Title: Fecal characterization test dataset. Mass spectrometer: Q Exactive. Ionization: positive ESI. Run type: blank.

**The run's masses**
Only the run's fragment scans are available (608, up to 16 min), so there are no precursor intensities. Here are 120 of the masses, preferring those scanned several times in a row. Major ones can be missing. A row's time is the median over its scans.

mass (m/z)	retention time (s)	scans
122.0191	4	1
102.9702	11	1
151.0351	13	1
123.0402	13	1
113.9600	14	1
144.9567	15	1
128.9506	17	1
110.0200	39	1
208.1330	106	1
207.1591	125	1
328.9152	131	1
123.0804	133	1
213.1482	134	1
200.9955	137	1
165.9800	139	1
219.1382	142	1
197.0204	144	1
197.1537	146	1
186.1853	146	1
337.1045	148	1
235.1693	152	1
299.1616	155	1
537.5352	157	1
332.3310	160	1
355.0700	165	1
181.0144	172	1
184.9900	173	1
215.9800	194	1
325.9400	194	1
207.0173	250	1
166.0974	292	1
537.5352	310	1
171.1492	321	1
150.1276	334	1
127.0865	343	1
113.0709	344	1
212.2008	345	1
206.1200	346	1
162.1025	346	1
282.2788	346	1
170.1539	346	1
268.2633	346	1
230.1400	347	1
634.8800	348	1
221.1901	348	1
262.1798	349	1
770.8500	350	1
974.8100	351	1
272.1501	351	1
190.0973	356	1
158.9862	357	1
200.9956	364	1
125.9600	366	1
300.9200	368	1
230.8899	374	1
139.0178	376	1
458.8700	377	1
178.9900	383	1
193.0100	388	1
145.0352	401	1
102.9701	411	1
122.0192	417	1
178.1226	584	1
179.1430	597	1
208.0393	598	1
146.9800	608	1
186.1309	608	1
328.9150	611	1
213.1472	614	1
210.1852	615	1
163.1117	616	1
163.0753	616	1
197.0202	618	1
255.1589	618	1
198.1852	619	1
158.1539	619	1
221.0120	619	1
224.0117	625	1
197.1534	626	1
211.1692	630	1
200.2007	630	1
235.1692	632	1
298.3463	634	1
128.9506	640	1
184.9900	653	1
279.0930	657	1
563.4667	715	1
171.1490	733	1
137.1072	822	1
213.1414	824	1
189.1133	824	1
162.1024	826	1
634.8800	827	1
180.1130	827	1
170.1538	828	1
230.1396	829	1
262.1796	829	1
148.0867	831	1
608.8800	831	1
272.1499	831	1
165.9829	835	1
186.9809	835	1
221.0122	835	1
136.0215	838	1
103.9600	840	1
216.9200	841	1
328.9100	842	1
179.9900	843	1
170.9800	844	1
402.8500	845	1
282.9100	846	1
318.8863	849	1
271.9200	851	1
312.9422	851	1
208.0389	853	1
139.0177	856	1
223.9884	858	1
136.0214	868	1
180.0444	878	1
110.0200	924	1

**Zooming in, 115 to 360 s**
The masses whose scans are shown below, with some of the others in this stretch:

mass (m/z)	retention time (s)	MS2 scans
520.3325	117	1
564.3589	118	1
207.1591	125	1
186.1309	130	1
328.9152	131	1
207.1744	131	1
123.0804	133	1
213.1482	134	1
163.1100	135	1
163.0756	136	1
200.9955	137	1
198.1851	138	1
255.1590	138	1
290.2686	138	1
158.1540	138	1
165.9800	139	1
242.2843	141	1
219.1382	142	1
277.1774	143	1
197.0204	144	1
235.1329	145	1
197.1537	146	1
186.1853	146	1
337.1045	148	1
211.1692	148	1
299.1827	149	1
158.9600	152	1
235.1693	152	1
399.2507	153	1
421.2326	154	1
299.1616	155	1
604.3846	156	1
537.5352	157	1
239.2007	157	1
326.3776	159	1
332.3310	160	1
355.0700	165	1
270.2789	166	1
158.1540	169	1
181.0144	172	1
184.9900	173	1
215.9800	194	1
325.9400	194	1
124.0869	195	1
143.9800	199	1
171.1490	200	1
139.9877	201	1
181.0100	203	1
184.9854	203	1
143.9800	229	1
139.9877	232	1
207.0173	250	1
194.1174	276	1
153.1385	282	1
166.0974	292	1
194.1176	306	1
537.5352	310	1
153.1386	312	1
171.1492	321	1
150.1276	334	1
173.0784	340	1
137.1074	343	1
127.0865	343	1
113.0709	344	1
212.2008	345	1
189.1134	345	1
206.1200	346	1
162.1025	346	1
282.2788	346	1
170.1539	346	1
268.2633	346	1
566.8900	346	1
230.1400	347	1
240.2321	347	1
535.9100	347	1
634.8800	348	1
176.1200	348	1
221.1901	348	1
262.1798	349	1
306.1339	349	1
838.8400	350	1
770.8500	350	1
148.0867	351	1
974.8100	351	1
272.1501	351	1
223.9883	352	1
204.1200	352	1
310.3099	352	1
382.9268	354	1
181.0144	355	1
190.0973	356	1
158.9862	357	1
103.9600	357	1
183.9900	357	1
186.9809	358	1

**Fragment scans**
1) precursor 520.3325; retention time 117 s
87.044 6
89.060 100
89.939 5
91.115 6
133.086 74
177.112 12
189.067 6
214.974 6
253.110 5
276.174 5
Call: [M+NH4]+ of C22H46O12, probably undecaethylene glycol, OCCOCCOCCOCCOCCOCCOCCOCCOCCOCCOCCO. (p = 0.71). Class: Organooxygen compounds.
Peaks:
- m/z 87.044 C4H7O2+
- m/z 89.060 C4H9O2+
- m/z 133.086 C6H13O3+
- m/z 177.112 C8H17O4+
- m/z 276.174 C20H22N+
Structure candidates for C22H46O12 [M+NH4]+, most likely first:
- undecaethylene glycol, OCCOCCOCCOCCOCCOCCOCCOCCOCCOCCOCCO: 71%
- none of these: 29%

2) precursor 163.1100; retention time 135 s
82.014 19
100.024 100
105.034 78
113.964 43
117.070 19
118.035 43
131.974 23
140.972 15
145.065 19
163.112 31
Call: Unassigned.

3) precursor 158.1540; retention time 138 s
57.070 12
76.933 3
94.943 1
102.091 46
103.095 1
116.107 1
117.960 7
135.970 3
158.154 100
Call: Likely formula C9H19NO ([M+H]+, ion C9H20NO+). (p = 0.97).
Peaks:
- m/z 57.070 C4H9+
- m/z 102.091 C5H12NO+ (loss of C4H8)
- m/z 158.154 C9H20NO+ (precursor)

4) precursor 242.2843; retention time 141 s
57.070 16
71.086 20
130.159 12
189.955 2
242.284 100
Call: The ion is C16H36N+. (p = 1.00). Class: Organonitrogen compounds.
Peaks:
- m/z 57.070 C4H9+
- m/z 71.086 C5H11+
- m/z 130.159 C8H20N+
- m/z 242.284 C16H36N+ (precursor)

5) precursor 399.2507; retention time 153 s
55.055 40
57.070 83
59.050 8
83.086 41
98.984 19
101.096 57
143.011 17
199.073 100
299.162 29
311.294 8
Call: Tri(butoxyethyl)phosphate, CCCCOCCOP(=O)(OCCOCCCC)OCCOCCCC or a close isomer (C18H39O7P, [M+H]+). (p = 0.96). Class: Organic phosphoric acids and derivatives.
Peaks:
- m/z 55.055 C4H7+
- m/z 57.070 C4H9+
- m/z 59.050 C3H7O+
- m/z 83.086 C6H11+
- m/z 98.984 H4O4P+
- m/z 101.096 C6H13O+
- m/z 143.011 C2H8O5P+
- m/z 199.073 C6H16O5P+
- m/z 299.162 C12H28O6P+
Structure candidates for C18H39O7P [M+H]+, most likely first:
- Tri(butoxyethyl)phosphate, CCCCOCCOP(=O)(OCCOCCCC)OCCOCCCC: 48%
- none of these: 52%

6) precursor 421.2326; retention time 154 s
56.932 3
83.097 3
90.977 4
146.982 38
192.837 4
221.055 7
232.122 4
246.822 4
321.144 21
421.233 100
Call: Comes out with scan 5, and together they fit one molecule, C18H39O7P, as [M+H]+ there and [M+Na]+ here. The ion is then C18H39NaO7P+.
Peaks:
- m/z 146.982 C2H5NaO4P+
- m/z 221.055 C6H15NaO5P+
- m/z 321.144 C12H27NaO6P+
- m/z 421.233 C18H39NaO7P+ (precursor)

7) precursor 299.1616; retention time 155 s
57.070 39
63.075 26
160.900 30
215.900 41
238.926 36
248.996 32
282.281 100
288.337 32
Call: The ion is C12H28O6P+. This scan alone may not settle the call.

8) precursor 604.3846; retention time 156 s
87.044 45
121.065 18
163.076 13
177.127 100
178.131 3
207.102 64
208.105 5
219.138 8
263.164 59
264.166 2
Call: Cc1cc(CCC(=O)OCCOCCOCCOC(=O)CCc2cc(C)c(O)c(C(C)(C)C)c2)cc(C(C)(C)C)c1O or a close isomer (C34H50O8, [M+NH4]+). (p = 0.94).
Peaks:
- m/z 87.044 C4H7O2+
- m/z 121.065 C8H9O+
- m/z 163.076 C10H11O2+
- m/z 177.127 C12H17O+
- m/z 207.102 C12H15O3+
- m/z 219.138 C14H19O2+
- m/z 263.164 C16H23O3+
Structure candidates for C34H50O8 [M+NH4]+, most likely first:
- Cc1cc(CCC(=O)OCCOCCOCCOC(=O)CCc2cc(C)c(O)c(C(C)(C)C)c2)cc(C(C)(C)C)c1O: 43%
- none of these: 57%

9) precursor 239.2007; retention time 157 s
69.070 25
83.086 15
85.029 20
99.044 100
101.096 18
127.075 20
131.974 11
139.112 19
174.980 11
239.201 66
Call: The ion is C15H27O2+. (p = 1.00).
Peaks:
- m/z 69.070 C5H9+
- m/z 83.086 C6H11+
- m/z 85.029 C4H5O2+
- m/z 99.044 C5H7O2+
- m/z 101.096 C6H13O+
- m/z 127.075 C7H11O2+
- m/z 139.112 C9H15O+
- m/z 239.201 C15H27O2+ (precursor)

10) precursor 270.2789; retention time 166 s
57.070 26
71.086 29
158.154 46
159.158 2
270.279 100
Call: Likely formula C17H35NO ([M+H]+, ion C17H36NO+). (p = 0.97).
Peaks:
- m/z 57.070 C4H9+
- m/z 71.086 C5H11+
- m/z 158.154 C9H20NO+
- m/z 270.279 C17H36NO+ (precursor)
Structure candidates for C17H35NO [M+H]+, most likely first:
- N,N-bis(2-ethylhexyl)formamide, CCCCC(CC)CN(C=O)CC(CC)CCCC: 15%
- N,N-dioctylformamide, CCCCCCCCN(C=O)CCCCCCCC: 6%
- N-octylnonanamide, CCCCCCCCNC(=O)CCCCCCCC: 4%
- none of these: 75%

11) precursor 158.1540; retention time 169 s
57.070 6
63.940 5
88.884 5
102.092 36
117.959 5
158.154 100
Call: Likely formula C9H19NO ([M+H]+, ion C9H20NO+). (p = 0.92).
Peaks:
- m/z 57.070 C4H9+
- m/z 102.092 C5H12NO+ (loss of C4H8)
- m/z 158.154 C9H20NO+ (precursor)
Structure candidates for C9H19NO [M+H]+, most likely first:
- N,N-dibutylformamide, CCCCN(C=O)CCCC: 46%
- N-tert-butyl-2,2-dimethylpropanamide, CC(C)(C)NC(=O)C(C)(C)C: 5%
- none of these: 49%

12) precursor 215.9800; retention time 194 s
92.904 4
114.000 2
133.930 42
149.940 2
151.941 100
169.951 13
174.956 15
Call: Likely inorganic or metal-containing ion. (p = 0.80)

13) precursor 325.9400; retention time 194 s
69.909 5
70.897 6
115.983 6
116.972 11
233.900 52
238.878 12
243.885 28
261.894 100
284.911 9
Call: Likely inorganic or metal-containing ion. (p = 0.80)

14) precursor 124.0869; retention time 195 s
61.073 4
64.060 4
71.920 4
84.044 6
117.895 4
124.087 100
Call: Tentative composition C6H10N3+.

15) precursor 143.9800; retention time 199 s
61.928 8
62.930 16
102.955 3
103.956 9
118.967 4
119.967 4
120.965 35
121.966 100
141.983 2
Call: Likely inorganic or metal-containing ion. (p = 0.80)

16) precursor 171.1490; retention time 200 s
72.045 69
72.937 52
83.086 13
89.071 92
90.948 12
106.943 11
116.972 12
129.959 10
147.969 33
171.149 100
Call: Likely formula C9H18N2O ([M+H]+, ion C9H19N2O+). (p = 0.97).
Peaks:
- m/z 72.045 C3H6NO+ (loss of C6H13N)
- m/z 83.086 C6H11+ (loss of C3H8N2O)
- m/z 89.071 C3H9N2O+ (loss of C6H10)
- m/z 171.149 C9H19N2O+ (precursor)
Structure candidates for C9H18N2O [M+H]+, most likely first:
- 3-Cyclohexyl-1,1-dimethylurea, CN(C)C(=O)NC1CCCCC1: 34%
- none of these: 66%

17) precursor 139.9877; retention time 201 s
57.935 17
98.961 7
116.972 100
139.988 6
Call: Likely inorganic or metal-containing ion. (p = 0.80)

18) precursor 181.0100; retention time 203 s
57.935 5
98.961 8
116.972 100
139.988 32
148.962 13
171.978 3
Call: Likely inorganic or metal-containing ion. (p = 0.80)

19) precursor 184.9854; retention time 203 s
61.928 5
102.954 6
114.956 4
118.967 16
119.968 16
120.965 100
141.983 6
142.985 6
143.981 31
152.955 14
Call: Likely inorganic or metal-containing ion. (p = 0.80)

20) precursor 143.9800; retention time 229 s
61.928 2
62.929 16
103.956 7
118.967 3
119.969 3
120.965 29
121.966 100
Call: Likely inorganic or metal-containing ion. (p = 0.80)

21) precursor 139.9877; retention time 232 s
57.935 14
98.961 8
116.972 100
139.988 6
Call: Likely inorganic or metal-containing ion. (p = 0.80)

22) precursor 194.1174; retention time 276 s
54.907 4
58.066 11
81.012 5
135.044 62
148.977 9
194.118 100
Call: Likely formula C11H15NO2 ([M+H]+, ion C11H16NO2+). (p = 0.93).
Peaks:
- m/z 58.066 C3H8N+
- m/z 135.044 C8H7O2+ (loss of C3H9N)
- m/z 194.118 C11H16NO2+ (precursor)
Structure candidates for C11H15NO2 [M+H]+, most likely first:
- 1,3-Benzodioxolylbutanamine, CCC(N)Cc1ccc2c(c1)OCO2: 12%
- CNC(C)Cc1cccc(C(=O)O)c1 (in silico): 7%
- none of these: 81%

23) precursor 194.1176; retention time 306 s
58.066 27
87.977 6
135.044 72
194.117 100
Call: Likely formula C11H15NO2 ([M+H]+, ion C11H16NO2+). (p = 0.92).
Peaks:
- m/z 58.066 C3H8N+
- m/z 135.044 C8H7O2+ (loss of C3H9N)
- m/z 194.117 C11H16NO2+ (precursor)
Structure candidates for C11H15NO2 [M+H]+, most likely first:
- 1,3-Benzodioxolylbutanamine, CCC(N)Cc1ccc2c(c1)OCO2: 25%
- 3-[[ethyl(methyl)amino]methyl]benzoic acid, CCN(C)Cc1cccc(C(=O)O)c1: 6%
- CNC(C)Cc1cccc(C(=O)O)c1 (in silico): 3%
- none of these: 66%

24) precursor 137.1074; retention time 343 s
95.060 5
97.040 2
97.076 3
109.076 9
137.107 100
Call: Likely formula C8H12N2 ([M+H]+, ion C8H13N2+). (p = 0.92).
Peaks:
- m/z 95.060 C5H7N2+ (loss of C3H6)
- m/z 97.076 C5H9N2+ (loss of C3H4)
- m/z 109.076 C6H9N2+ (loss of C2H4)
- m/z 137.107 C8H13N2+ (precursor)
Structure candidates for C8H12N2 [M+H]+, most likely first:
- 2-cyclobutyl-1-methylimidazole, Cn1ccnc1C1CCC1: 10%
- 2-Methyl-3-propylpyrazine, CCCc1nccnc1C: 6%
- 2-Methyl-5-propylpyrazine, CCCc1cnc(C)cn1: 5%
- none of these: 79%

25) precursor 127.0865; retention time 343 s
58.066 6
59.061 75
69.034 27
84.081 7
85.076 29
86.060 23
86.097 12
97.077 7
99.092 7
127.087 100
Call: The ion is C6H11N2O+. (p = 1.00).
Peaks:
- m/z 58.066 C3H8N+ (loss of C3H3NO)
- m/z 59.061 C2H7N2+ (loss of C4H4O)
- m/z 69.034 C4H5O+ (loss of C2H6N2)
- m/z 84.081 C5H10N+ (loss of HNCO)
- m/z 85.076 C4H9N2+ (loss of C2H2O)
- m/z 86.060 C4H8NO+ (loss of C2H3N)
- m/z 97.077 C5H9N2+ (loss of CH2O)
- m/z 99.092 C5H11N2+ (loss of CO)
- m/z 127.087 C6H11N2O+ (precursor)

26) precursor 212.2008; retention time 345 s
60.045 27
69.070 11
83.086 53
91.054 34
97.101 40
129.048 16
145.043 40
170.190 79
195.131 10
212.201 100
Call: The ion is C13H26NO+. (p = 1.00).
Peaks:
- m/z 60.045 C2H6NO+
- m/z 69.070 C5H9+
- m/z 83.086 C6H11+
- m/z 91.054 C7H7+
- m/z 97.101 C7H13+
- m/z 170.190 C11H24N+ (loss of C2H2O)
- m/z 212.201 C13H26NO+ (precursor)

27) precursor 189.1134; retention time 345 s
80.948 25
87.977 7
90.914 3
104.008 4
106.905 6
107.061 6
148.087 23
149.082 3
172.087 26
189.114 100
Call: The ion is C10H13N4+. (p = 1.00).
Peaks:
- m/z 107.061 C6H7N2+ (loss of C4H6N2)
- m/z 148.087 C8H10N3+ (loss of C2H3N)
- m/z 149.082 C7H9N4+ (loss of C3H4)
- m/z 172.087 C10H10N3+ (loss of NH3)
- m/z 189.114 C10H13N4+ (precursor)

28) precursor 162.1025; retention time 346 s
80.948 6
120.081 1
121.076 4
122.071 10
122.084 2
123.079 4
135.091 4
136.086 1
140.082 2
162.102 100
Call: The ion is C9H12N3+. (p = 1.00).
Peaks:
- m/z 120.081 C8H10N+ (loss of CH2N2)
- m/z 121.076 C7H9N2+ (loss of C2H3N)
- m/z 122.071 C6H8N3+ (loss of C3H4)
- m/z 122.084 C7H10N2+•
- m/z 123.079 C6H9N3+•
- m/z 135.091 C8H11N2+ (loss of HCN)
- m/z 136.086 C7H10N3+ (loss of C2H2)
- m/z 162.102 C9H12N3+ (precursor)

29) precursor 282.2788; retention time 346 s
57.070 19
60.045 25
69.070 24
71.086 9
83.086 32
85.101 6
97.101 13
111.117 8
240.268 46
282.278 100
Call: The ion is C18H36NO+. (p = 1.00).
Peaks:
- m/z 57.070 C4H9+
- m/z 60.045 C2H6NO+
- m/z 69.070 C5H9+
- m/z 71.086 C5H11+
- m/z 83.086 C6H11+
- m/z 85.101 C6H13+
- m/z 97.101 C7H13+
- m/z 111.117 C8H15+
- m/z 240.268 C16H34N+ (loss of C2H2O)
- m/z 282.278 C18H36NO+ (precursor)

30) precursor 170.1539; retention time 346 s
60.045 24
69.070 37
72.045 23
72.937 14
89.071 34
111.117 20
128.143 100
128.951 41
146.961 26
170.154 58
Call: The ion is C10H20NO+. (p = 1.00).
Peaks:
- m/z 60.045 C2H6NO+
- m/z 69.070 C5H9+
- m/z 72.045 C3H6NO+ (loss of C7H14)
- m/z 111.117 C8H15+ (loss of C2H5NO)
- m/z 128.143 C8H18N+ (loss of C2H2O)
- m/z 170.154 C10H20NO+ (precursor)

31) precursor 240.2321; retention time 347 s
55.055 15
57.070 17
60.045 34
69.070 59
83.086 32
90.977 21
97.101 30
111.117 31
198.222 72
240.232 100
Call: The ion is C15H30NO+. (p = 1.00).
Peaks:
- m/z 55.055 C4H7+
- m/z 57.070 C4H9+
- m/z 60.045 C2H6NO+
- m/z 69.070 C5H9+
- m/z 83.086 C6H11+
- m/z 97.101 C7H13+
- m/z 111.117 C8H15+
- m/z 198.222 C13H28N+ (loss of C2H2O)
- m/z 240.232 C15H30NO+ (precursor)

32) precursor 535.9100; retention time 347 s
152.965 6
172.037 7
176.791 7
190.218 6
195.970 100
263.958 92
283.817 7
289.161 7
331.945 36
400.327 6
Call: Likely inorganic or metal-containing ion. (p = 0.80)

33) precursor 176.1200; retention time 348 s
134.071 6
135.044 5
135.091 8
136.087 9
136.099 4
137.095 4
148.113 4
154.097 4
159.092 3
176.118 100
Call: The ion is C10H14N3+. (p = 0.92).
Peaks:
- m/z 134.071 C7H8N3+ (loss of C3H6)
- m/z 135.091 C8H11N2+ (loss of C2H3N)
- m/z 136.087 C7H10N3+ (loss of C3H4)
- m/z 136.099 C8H12N2+•
- m/z 137.095 C7H11N3+•
- m/z 159.092 C10H11N2+ (loss of NH3)
- m/z 176.118 C10H14N3+ (precursor)

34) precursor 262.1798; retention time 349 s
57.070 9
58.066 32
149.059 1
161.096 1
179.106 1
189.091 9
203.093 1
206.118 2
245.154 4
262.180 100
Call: The ion is C16H24NO2+. (p = 1.00).
Peaks:
- m/z 57.070 C4H9+
- m/z 58.066 C3H8N+
- m/z 149.059 C9H9O2+
- m/z 161.096 C11H13O+
- m/z 179.106 C11H15O2+ (loss of C5H9N)
- m/z 189.091 C12H13O2+ (loss of C4H11N)
- m/z 206.118 C12H16NO2+ (loss of C4H8)
- m/z 245.154 C16H21O2+ (loss of NH3)
- m/z 262.180 C16H24NO2+ (precursor)

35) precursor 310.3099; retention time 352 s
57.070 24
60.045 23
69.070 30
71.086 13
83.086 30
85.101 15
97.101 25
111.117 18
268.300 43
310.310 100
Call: The ion is C20H40NO+. (p = 1.00).
Peaks:
- m/z 57.070 C4H9+
- m/z 60.045 C2H6NO+
- m/z 69.070 C5H9+
- m/z 71.086 C5H11+
- m/z 83.086 C6H11+
- m/z 85.101 C6H13+
- m/z 97.101 C7H13+
- m/z 111.117 C8H15+
- m/z 268.300 C18H38N+ (loss of C2H2O)
- m/z 310.310 C20H40NO+ (precursor)

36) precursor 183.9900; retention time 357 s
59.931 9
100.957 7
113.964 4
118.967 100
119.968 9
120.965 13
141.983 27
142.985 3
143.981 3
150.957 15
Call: Likely inorganic or metal-containing ion. (p = 0.80)

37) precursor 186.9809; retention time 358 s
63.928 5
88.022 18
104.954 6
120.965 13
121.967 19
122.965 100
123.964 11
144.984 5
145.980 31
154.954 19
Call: Likely inorganic or metal-containing ion. (p = 0.80)

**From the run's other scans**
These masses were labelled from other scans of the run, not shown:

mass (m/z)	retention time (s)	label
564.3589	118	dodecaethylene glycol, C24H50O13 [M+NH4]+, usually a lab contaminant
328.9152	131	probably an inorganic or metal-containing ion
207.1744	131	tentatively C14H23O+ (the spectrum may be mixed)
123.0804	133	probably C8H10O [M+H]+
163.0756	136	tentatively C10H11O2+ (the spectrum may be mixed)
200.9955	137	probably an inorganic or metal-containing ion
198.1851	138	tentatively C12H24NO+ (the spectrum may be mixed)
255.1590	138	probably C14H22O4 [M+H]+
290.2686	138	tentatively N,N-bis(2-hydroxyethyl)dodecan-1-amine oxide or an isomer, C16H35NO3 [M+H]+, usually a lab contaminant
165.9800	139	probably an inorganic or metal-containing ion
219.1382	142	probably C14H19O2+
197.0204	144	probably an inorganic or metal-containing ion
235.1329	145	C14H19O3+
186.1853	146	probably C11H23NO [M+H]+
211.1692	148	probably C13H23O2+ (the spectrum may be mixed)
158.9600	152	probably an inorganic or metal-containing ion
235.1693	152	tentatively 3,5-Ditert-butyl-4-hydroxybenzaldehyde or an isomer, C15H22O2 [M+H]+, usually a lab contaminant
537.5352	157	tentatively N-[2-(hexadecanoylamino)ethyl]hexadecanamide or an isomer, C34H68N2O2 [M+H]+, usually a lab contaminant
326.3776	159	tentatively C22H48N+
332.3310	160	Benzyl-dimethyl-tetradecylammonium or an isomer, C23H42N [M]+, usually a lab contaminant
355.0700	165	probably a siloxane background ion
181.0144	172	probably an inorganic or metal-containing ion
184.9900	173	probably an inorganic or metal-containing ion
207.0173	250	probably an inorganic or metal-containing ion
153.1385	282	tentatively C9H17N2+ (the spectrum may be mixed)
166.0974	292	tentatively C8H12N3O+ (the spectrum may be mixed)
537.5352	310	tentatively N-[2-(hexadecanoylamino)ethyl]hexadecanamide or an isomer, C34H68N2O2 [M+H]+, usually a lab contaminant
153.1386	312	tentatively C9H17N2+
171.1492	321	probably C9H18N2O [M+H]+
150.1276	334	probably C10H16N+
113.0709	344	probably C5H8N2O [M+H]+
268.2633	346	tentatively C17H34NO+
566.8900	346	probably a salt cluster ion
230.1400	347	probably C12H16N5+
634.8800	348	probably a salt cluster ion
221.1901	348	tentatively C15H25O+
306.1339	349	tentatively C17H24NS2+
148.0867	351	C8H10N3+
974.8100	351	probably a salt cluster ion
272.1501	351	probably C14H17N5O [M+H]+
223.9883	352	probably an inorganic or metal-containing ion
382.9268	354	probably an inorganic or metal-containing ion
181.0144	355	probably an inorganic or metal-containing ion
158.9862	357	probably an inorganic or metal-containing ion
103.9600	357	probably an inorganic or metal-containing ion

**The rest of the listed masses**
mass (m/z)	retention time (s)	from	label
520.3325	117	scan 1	likely undecaethylene glycol, C22H46O12 [M+NH4]+, usually a lab contaminant
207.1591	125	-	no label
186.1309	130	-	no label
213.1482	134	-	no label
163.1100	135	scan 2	no label
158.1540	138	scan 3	probably C9H19NO [M+H]+
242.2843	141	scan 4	C16H36N+
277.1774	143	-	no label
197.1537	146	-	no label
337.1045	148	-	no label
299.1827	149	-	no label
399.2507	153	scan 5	Tri(butoxyethyl)phosphate or an isomer, C18H39O7P [M+H]+, usually a lab contaminant
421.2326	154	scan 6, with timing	probably [M+Na]+ of the molecule that gives 399.2507 (Tri(butoxyethyl)phosphate or an isomer), usually a lab contaminant
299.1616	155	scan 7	probably C12H28O6P+
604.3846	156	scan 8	Cc1cc(CCC(=O)OCCOCCOCCOC(=O)CCc2cc(C)c(O)c(C(C)(C)C)c2)cc(C(C)(C)C)c1O or an isomer, C34H50O8 [M+NH4]+, usually a lab contaminant
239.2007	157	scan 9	C15H27O2+
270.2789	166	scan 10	probably C17H35NO [M+H]+
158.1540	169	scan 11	probably C9H19NO [M+H]+
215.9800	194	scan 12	probably an inorganic or metal-containing ion
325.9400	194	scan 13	probably an inorganic or metal-containing ion
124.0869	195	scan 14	tentatively C6H10N3+
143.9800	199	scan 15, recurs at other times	probably an inorganic or metal-containing ion (perhaps background, or a peak's tail)
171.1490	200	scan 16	probably C9H18N2O [M+H]+
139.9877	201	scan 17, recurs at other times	probably an inorganic or metal-containing ion (perhaps background, or a peak's tail)
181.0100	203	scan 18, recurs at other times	probably an inorganic or metal-containing ion (perhaps background, or a peak's tail)
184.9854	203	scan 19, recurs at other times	probably an inorganic or metal-containing ion (perhaps background, or a peak's tail)
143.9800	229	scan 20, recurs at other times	probably an inorganic or metal-containing ion (perhaps background, or a peak's tail)
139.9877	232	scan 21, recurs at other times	probably an inorganic or metal-containing ion (perhaps background, or a peak's tail)
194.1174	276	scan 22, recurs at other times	probably C11H15NO2 [M+H]+ (perhaps background, or a peak's tail)
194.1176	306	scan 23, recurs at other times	probably C11H15NO2 [M+H]+ (perhaps background, or a peak's tail)
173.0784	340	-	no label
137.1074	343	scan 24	probably C8H12N2 [M+H]+
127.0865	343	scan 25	C6H11N2O+
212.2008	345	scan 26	C13H26NO+
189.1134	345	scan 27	C10H13N4+
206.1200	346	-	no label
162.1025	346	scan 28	C9H12N3+
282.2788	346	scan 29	C18H36NO+
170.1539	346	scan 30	C10H20NO+
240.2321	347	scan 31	C15H30NO+
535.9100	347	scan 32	probably an inorganic or metal-containing ion
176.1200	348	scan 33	C10H14N3+
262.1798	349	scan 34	C16H24NO2+
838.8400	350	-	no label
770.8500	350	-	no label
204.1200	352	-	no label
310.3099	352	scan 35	C20H40NO+
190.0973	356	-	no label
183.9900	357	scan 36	probably an inorganic or metal-containing ion
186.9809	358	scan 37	probably an inorganic or metal-containing ion

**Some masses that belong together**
- At 153 s, 2 masses probably come from one molecule, Tri(butoxyethyl)phosphate or an isomer (C18H39O7P), usually a lab contaminant: 399.2507 [M+H]+ and 421.2326 [M+Na]+.